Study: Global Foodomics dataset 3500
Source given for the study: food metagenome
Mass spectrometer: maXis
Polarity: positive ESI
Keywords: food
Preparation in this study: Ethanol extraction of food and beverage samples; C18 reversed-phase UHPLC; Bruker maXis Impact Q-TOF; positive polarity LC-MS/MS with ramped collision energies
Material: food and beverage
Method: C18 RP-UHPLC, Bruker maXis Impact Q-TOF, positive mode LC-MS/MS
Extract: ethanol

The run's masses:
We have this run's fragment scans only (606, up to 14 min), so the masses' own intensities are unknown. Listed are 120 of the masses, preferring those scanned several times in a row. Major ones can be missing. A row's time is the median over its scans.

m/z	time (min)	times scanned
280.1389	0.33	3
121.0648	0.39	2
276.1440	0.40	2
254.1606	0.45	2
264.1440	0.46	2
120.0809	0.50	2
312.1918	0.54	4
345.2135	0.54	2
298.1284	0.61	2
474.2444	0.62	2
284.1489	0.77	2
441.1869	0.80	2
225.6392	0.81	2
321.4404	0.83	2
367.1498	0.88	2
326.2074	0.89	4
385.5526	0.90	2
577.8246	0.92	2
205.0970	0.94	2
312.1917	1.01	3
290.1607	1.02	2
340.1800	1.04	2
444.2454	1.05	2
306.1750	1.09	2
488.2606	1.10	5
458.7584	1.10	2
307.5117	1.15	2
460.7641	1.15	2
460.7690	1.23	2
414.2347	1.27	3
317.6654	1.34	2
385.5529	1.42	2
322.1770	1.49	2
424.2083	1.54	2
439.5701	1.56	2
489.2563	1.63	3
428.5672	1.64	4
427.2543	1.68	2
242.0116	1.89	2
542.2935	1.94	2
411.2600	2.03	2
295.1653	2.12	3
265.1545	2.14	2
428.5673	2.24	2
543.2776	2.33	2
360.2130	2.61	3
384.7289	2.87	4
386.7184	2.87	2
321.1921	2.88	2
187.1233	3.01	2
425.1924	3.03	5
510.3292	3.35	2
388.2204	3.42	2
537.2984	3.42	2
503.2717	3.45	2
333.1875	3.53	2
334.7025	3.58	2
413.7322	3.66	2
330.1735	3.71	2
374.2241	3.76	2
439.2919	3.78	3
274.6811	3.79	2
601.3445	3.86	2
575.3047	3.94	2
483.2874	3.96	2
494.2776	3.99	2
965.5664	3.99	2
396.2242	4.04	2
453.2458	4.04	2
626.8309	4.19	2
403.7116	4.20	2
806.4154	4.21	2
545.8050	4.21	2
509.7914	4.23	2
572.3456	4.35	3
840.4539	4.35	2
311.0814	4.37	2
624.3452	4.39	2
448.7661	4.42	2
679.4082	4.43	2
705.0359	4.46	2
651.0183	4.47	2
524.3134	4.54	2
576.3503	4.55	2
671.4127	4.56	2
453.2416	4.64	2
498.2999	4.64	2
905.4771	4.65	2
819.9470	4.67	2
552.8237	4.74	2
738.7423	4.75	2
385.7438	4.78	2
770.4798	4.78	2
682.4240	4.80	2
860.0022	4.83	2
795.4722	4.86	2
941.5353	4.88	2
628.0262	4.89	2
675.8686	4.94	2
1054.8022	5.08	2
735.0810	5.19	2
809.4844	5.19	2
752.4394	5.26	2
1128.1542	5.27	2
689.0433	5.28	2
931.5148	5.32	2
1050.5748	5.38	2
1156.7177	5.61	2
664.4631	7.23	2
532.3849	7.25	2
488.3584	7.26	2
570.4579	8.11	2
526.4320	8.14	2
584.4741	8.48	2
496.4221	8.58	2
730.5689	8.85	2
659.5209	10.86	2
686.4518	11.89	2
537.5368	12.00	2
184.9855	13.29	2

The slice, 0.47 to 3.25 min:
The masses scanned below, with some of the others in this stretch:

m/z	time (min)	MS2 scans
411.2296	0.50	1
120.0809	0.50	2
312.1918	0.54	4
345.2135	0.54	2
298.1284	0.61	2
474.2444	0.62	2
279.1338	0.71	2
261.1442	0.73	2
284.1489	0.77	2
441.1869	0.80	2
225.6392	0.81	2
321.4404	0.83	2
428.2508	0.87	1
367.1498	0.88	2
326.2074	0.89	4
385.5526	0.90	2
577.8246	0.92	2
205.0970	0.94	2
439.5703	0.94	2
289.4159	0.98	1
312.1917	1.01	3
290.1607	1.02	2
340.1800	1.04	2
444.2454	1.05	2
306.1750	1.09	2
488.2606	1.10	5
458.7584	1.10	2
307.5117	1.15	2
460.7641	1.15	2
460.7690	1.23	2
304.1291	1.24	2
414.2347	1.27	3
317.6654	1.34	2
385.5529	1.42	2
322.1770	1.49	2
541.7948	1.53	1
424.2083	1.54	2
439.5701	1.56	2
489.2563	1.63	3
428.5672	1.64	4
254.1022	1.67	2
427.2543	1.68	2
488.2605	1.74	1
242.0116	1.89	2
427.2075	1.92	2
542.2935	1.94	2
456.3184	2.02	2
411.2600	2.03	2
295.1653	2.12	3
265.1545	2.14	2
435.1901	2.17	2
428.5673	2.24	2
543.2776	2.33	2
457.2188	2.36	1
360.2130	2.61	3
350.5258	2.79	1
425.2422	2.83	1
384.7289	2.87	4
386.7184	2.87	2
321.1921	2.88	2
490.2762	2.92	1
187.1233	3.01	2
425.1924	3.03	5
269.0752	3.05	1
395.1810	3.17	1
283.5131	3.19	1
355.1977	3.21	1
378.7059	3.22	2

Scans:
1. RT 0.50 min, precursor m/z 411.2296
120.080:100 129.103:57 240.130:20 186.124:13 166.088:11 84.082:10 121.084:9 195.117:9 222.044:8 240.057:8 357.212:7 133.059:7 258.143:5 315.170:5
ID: Fragments with one fitting formula: 129.103 C6H13N2O+, 120.080 C8H10N+. Often a marker: 120.080 (phenylalanine immonium); isomers are possible. No confident formula. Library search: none.

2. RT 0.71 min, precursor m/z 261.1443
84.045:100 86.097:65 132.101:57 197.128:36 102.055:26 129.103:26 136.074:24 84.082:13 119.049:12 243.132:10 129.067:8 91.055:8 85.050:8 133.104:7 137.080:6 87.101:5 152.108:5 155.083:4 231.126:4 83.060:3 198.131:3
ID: Likely gamma-Glutamylleucine, CC(C)CC(NC(=O)CCC(N)C(=O)O)C(=O)O or a close isomer (C11H20N2O5, [M+H]+). Likely class: Carboxylic acids and derivatives. A better scan would help confirm this.
Structure candidates for C11H20N2O5 [M+H]+, most likely first: gamma-Glutamylleucine, CC(C)CC(NC(=O)CCC(N)C(=O)O)C(=O)O 0.43 | gamma-Glu-Ile, CCC(C)C(NC(=O)CCC(N)C(=O)O)C(=O)O 0.04 | CC(C)CC(NC(CCC(N)=O)C(=O)O)C(=O)O 0.03 | Glu-Leu, CC(C)CC(NC(=O)C(N)CCC(=O)O)C(=O)O 0.03 | none of these 0.47
Fragment ions: m/z 84.045 C4H6NO+ | m/z 84.082 C5H10N+ | m/z 86.097 C5H12N+ | m/z 91.055 C7H7+ | m/z 102.055 C4H8NO2+ | m/z 119.049 C8H7O+ | m/z 129.103 C6H13N2O+ | m/z 132.101 C6H14NO2+ | m/z 152.108 C9H14NO+ | m/z 197.128 C10H17N2O2+

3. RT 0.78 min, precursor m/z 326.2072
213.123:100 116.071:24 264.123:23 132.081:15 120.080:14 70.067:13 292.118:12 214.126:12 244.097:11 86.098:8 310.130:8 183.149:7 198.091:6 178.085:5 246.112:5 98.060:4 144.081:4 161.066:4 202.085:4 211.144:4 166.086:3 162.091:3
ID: Tentatively Ile-Pro-Pro, CCC(C)C(N)C(=O)N1CCCC1C(=O)N1CCCC1C(=O)O or a related isomer (C16H27N3O4, [M+H]+). Likely class: Polypeptides.
Structure candidates for C16H27N3O4 [M+H]+, most likely first: Ile-Pro-Pro, CCC(C)C(N)C(=O)N1CCCC1C(=O)N1CCCC1C(=O)O 0.25 | Leu-Pro-Pro, CC(C)CC(N)C(=O)N1CCCC1C(=O)N1CCCC1C(=O)O 0.19 | none of these 0.56
Fragment ions: m/z 98.060 C5H8NO+ | m/z 116.071 C5H10NO2+ | m/z 120.080 C8H10N+ | m/z 132.081 C9H10N+ | m/z 144.081 C10H10N+ | m/z 183.149 C10H19N2O+ | m/z 198.091 C13H12NO+ | m/z 213.123 C10H17N2O3+

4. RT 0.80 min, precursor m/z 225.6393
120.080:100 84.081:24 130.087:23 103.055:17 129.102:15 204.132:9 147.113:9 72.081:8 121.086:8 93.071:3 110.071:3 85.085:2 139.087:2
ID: No confident formula. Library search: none.

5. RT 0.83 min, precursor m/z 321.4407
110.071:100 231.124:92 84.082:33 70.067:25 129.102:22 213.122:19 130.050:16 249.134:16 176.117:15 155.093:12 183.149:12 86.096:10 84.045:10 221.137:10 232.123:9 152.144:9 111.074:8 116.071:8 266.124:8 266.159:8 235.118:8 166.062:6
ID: Fragments with one fitting formula: 116.071 C5H10NO2+, 110.071 C5H8N3+, 86.096 C5H12N+. Often a marker: 110.071 (histidine immonium); isomers are possible. No confident formula. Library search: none.

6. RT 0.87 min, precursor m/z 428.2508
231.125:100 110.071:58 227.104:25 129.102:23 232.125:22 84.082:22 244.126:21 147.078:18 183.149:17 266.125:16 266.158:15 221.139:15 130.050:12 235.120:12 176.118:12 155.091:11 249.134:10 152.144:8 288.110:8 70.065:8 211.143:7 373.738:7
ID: Likely formula C19H33N5O6 ([M+H]+, ion C19H34N5O6+). A better scan would help confirm this.
Structure candidates for C19H33N5O6 [M+H]+, most likely first: CCC(C)C(NC(=O)C(C)N)C(=O)N1CCCC1C(=O)NC(CCC(N)=O)C(=O)O (in silico) 0.11 | CC(C)CC(NC(=O)C(C)N)C(=O)N1CCCC1C(=O)NC(CCC(N)=O)C(=O)O (in silico) 0.07 | none of these 0.82
Fragment ions: m/z 70.065 C4H8N+ | m/z 84.082 C5H10N+ | m/z 110.071 C5H8N3+ | m/z 129.102 C6H13N2O+ | m/z 130.050 C5H8NO3+ | m/z 152.144 C10H18N+ | m/z 176.118 C10H14N3+ | m/z 183.149 C10H19N2O+ | m/z 231.125 C12H15N4O+ | m/z 235.120 C13H17NO3+• | m/z 266.125 C11H16N5O3+

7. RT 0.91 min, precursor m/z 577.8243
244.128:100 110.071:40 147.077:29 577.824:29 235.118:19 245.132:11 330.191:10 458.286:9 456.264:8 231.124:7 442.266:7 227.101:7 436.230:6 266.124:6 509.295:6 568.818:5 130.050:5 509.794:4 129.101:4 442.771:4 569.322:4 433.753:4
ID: Fragments with one fitting formula: 147.077 C5H11N2O3+, 110.071 C5H8N3+. Often a marker: 110.071 (histidine immonium); isomers are possible. No confident formula. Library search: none.

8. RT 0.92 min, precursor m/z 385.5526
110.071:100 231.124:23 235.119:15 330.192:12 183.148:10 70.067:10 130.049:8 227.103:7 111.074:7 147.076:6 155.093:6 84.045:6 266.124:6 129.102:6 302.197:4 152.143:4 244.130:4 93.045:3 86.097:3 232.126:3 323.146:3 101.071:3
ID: Fragments with one fitting formula: 155.093 C6H11N4O+, 147.076 C5H11N2O3+, 130.049 C5H8NO3+, 129.102 C6H13N2O+, 110.071 C5H8N3+. Often a marker: 110.071 (histidine immonium); isomers are possible. No confident formula. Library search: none.

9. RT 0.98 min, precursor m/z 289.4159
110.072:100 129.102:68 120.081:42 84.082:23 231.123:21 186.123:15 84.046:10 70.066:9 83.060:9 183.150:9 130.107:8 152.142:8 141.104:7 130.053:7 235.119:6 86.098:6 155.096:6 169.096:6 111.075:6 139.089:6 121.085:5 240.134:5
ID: Fragments with one fitting formula: 83.060 C4H7N2+. No confident formula. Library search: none.

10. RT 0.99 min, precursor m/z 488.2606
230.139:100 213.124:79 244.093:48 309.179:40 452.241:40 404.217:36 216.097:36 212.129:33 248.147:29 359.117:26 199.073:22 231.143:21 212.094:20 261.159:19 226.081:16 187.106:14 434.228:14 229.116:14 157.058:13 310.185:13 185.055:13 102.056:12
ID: Likely formula C22H37N3O9 ([M+H]+, ion C22H38N3O9+).
Structure candidates for C22H37N3O9 [M+H]+, most likely first: CC(C)CC(NCC(=O)C(O)C(O)C(O)CO)C(=O)N1CCCC1C(=O)N1CCCC1C(=O)O (in silico) 0.10 | CCC(C)C(NCC(=O)C(O)C(O)C(O)CO)C(=O)N1CCCC1C(=O)N1CCCC1C(=O)O (in silico) 0.06 | none of these 0.84
Fragment ions: m/z 102.056 C4H8NO2+ | m/z 185.055 C7H9N2O4+ | m/z 212.094 C13H12N2O+• | m/z 212.129 C11H18NO3+ | m/z 213.124 C10H17N2O3+ | m/z 230.139 C11H20NO4+ | m/z 244.093 C9H14N3O5+ | m/z 404.217 C21H30N3O5+ | m/z 434.228 C22H32N3O6+ | m/z 452.241 C22H34N3O7+

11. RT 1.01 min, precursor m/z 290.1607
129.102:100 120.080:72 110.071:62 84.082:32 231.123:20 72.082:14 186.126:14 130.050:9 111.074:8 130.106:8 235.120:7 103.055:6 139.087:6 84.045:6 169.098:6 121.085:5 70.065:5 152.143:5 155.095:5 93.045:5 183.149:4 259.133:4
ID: Fragments with one fitting formula: 139.087 C7H11N2O+, 130.050 C5H8NO3+, 129.102 C6H13N2O+, 120.080 C8H10N+, 110.071 C5H8N3+. Often a marker: 120.080 (phenylalanine immonium), 110.071 (histidine immonium); isomers are possible. Formula candidates: C14H20N5O2+, score 0.09. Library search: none.

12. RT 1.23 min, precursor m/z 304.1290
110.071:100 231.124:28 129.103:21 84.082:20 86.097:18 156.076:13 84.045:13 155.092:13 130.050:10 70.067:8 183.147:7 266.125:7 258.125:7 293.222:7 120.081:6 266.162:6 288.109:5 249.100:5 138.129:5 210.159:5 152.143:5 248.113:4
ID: Ion formula probably C15H18N3O4+. Likely class: Carboxylic acids and derivatives.
Fragment ions: m/z 84.045 C4H6NO+ | m/z 86.097 C5H12N+ | m/z 110.071 C5H8N3+ | m/z 120.081 C8H10N+ | m/z 129.103 C6H13N2O+ | m/z 130.050 C5H8NO3+ | m/z 156.076 C6H10N3O2+ | m/z 258.125 C14H16N3O2+

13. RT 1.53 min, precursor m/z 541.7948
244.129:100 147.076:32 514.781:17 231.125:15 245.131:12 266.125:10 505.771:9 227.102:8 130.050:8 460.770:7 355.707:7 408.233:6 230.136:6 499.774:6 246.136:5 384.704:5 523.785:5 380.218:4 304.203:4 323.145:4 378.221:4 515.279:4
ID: Fragments with one fitting formula: 147.076 C5H11N2O3+, 130.050 C5H8NO3+. No confident formula. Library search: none.

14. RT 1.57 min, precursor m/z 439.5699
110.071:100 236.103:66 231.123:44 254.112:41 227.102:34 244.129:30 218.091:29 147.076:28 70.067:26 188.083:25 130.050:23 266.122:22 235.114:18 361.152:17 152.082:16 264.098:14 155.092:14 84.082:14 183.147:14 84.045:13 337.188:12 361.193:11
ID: Fragments with one fitting formula: 155.092 C6H11N4O+, 147.076 C5H11N2O3+, 130.050 C5H8NO3+, 110.071 C5H8N3+. Often a marker: 110.071 (histidine immonium); isomers are possible. No confident formula. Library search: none.

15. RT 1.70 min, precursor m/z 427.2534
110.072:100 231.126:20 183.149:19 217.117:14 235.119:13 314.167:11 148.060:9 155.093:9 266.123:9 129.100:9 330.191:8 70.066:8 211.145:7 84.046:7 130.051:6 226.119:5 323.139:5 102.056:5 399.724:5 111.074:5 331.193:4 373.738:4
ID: Fragments with one fitting formula: 110.072 C5H8N3+, 70.066 C4H8N+. Often a marker: 110.072 (histidine immonium); isomers are possible. No confident formula. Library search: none.

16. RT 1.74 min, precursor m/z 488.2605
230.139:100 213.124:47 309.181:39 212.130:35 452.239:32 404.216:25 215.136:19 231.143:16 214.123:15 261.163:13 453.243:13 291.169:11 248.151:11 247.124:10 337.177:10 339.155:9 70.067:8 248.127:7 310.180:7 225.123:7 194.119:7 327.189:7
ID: Losses from the precursor: 2 H2O to 452.239. No confident formula. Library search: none.

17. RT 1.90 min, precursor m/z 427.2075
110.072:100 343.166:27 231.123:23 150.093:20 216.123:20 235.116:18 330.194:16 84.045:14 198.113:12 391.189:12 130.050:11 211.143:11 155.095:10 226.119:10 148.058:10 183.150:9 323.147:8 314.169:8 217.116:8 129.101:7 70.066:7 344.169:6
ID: Likely formula C20H30N2O8 ([M+H]+, ion C20H31N2O8+). Likely class: Cinnamic acids and derivatives. A better scan would help confirm this.
Structure candidates for C20H30N2O8 [M+H]+, most likely first: COc1cc(C=CC(=O)NCCCCNCC(=O)C(O)C(O)C(O)CO)ccc1O (in silico) 0.20 | none of these 0.80
Fragment ions: m/z 84.045 C4H6NO+ | m/z 130.050 C5H8NO3+ | m/z 183.150 C10H19N2O+ | m/z 198.113 C10H16NO3+ | m/z 216.123 C10H18NO4+ | m/z 231.123 C11H19O5+ | m/z 330.194 C19H26N2O3+• | m/z 343.166 C19H23N2O4+

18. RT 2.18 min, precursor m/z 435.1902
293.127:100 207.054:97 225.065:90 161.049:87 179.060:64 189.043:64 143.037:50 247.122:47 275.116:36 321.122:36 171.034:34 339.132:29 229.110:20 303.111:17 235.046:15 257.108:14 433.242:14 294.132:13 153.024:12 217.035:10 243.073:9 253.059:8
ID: Formula candidates: C17H31N4O7S+, score 0.10. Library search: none.

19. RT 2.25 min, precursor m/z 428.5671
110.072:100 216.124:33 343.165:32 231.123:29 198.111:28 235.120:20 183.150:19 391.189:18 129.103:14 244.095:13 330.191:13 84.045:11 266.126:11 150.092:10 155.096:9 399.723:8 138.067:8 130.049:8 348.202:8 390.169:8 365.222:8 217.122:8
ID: Fragments with one fitting formula: 130.049 C5H8NO3+, 129.103 C6H13N2O+, 84.045 C4H6NO+. No confident formula. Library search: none.

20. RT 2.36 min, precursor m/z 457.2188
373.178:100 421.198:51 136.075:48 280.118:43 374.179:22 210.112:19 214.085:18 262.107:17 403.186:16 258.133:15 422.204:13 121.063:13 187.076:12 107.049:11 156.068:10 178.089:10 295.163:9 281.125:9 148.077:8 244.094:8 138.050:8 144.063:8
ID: Likely formula C21H32N2O9 ([M+H]+, ion C21H33N2O9+). Likely class: Carboxylic acids and derivatives.
Fragment ions: m/z 107.049 C7H7O+ | m/z 136.075 C8H10NO+ | m/z 156.068 C10H8N2+• | m/z 187.076 C12H11O2+ | m/z 210.112 C11H16NO3+ | m/z 258.133 C12H20NO5+ | m/z 262.107 C14H16NO4+ | m/z 280.118 C14H18NO5+ | m/z 403.186 C21H27N2O6+ | m/z 421.198 C21H29N2O7+ | m/z 422.204 C21H30N2O7+•

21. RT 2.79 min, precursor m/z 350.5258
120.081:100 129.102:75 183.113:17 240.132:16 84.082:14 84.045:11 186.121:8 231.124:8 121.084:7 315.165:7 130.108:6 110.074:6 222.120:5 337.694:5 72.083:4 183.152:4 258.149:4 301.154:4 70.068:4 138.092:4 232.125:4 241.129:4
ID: Fragments with one fitting formula: 129.102 C6H13N2O+, 120.081 C8H10N+. Often a marker: 120.081 (phenylalanine immonium); isomers are possible. No confident formula. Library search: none.

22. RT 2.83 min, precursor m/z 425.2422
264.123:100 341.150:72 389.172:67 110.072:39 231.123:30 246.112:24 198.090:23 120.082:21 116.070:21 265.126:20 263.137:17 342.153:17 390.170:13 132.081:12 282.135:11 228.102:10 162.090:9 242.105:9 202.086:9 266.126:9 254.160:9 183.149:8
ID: Fragments with one fitting formula: 132.081 C9H10N+. No confident formula. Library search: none.

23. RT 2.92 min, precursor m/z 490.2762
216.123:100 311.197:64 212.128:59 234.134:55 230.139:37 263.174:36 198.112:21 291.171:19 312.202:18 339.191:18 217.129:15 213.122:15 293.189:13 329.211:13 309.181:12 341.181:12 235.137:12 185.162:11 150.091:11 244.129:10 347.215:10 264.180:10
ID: Likely formula C22H39N3O9 ([M+H]+, ion C22H40N3O9+). Likely class: Carboxylic acids and derivatives.
Fragment ions: m/z 150.091 C9H12NO+ | m/z 198.112 C10H16NO3+ | m/z 212.128 C11H18NO3+ | m/z 216.123 C10H18NO4+ | m/z 230.139 C11H20NO4+ | m/z 234.134 C10H20NO5+ | m/z 244.129 C10H18N3O4+ | m/z 263.174 C15H23N2O2+ | m/z 309.181 C16H25N2O4+ | m/z 311.197 C16H27N2O4+ | m/z 329.211 C21H29O3+ | m/z 339.191 C17H27N2O5+ | m/z 341.181 C14H29O9+

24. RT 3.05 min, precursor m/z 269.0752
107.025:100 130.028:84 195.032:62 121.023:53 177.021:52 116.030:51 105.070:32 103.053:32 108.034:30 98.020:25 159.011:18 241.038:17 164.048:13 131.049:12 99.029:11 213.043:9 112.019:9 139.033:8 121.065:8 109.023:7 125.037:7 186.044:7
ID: No confident formula. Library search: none.

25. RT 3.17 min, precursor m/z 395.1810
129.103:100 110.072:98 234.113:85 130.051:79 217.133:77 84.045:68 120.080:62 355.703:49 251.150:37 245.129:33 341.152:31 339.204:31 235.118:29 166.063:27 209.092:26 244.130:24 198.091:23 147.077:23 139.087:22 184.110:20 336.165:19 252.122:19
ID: Fragments with one fitting formula: 139.087 C7H11N2O+, 120.080 C8H10N+, 84.045 C4H6NO+. Often a marker: 120.080 (phenylalanine immonium), 84.045 (glutamate or glutamine fragment); isomers are possible. No confident formula. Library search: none.

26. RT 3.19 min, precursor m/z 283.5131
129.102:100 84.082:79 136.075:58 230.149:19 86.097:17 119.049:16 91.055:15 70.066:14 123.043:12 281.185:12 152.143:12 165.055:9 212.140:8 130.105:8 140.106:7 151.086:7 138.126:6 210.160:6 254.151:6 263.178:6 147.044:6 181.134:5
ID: No confident formula. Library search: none.

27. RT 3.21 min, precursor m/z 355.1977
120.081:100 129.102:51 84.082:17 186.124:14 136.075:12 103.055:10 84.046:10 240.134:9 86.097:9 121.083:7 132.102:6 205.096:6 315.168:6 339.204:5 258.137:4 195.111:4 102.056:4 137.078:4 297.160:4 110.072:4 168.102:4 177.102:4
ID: Fragments with one fitting formula: 132.102 C6H14NO2+, 129.102 C6H13N2O+, 120.081 C8H10N+, 103.055 C8H7+. Often a marker: 120.081 (phenylalanine immonium); isomers are possible. Formula candidates: C16H27N4O5+, score 0.16. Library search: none.

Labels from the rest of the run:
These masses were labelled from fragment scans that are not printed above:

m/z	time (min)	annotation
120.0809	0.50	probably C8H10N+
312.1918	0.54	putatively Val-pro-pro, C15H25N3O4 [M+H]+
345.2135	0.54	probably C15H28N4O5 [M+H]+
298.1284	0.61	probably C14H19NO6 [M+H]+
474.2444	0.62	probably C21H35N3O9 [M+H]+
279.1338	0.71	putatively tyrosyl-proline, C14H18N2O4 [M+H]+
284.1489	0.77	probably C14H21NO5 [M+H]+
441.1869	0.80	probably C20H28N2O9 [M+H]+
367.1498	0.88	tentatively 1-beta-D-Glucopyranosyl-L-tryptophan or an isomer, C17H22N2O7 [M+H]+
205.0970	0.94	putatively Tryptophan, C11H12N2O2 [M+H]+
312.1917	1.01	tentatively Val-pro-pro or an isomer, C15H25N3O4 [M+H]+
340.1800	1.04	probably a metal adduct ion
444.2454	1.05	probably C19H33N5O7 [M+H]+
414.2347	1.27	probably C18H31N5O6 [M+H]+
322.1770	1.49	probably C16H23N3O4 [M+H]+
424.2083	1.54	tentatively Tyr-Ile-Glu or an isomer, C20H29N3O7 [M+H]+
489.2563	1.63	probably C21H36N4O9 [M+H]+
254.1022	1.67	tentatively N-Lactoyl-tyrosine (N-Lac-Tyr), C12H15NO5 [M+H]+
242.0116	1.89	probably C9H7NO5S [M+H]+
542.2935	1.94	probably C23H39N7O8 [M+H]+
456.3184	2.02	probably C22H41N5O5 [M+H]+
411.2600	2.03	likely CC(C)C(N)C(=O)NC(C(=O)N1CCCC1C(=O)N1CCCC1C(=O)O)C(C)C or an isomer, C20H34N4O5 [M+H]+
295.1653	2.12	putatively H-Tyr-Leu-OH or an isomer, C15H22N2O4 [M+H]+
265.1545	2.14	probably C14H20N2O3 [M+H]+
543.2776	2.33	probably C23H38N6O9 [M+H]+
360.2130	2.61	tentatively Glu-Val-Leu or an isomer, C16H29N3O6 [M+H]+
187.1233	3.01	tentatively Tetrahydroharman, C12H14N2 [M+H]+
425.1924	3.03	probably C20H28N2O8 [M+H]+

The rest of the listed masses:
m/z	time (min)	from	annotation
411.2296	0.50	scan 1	unlabelled
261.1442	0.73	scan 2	likely gamma-Glutamylleucine or an isomer, C11H20N2O5 [M+H]+
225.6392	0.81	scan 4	unlabelled
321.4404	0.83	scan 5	unlabelled
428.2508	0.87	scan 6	probably C19H33N5O6 [M+H]+
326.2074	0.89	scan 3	tentatively Ile-Pro-Pro or an isomer, C16H27N3O4 [M+H]+
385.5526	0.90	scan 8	unlabelled
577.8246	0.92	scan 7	unlabelled
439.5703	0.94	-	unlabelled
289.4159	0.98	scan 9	unlabelled
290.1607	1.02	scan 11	unlabelled
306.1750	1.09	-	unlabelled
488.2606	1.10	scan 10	probably C22H37N3O9 [M+H]+
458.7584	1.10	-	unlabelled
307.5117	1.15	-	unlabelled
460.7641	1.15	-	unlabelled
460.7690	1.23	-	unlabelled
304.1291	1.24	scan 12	tentatively C15H18N3O4+
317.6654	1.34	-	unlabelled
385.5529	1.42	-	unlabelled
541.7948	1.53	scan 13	unlabelled
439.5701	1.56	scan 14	unlabelled
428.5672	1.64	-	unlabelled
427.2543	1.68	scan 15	unlabelled
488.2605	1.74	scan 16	unlabelled
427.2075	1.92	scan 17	probably C20H30N2O8 [M+H]+
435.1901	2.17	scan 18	unlabelled
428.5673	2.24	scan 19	unlabelled
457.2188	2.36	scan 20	probably C21H32N2O9 [M+H]+
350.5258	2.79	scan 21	unlabelled
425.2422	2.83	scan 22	unlabelled
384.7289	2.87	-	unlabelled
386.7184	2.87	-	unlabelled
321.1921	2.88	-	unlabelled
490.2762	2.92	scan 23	probably C22H39N3O9 [M+H]+
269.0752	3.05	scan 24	unlabelled
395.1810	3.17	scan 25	unlabelled
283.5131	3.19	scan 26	unlabelled
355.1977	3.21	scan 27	unlabelled
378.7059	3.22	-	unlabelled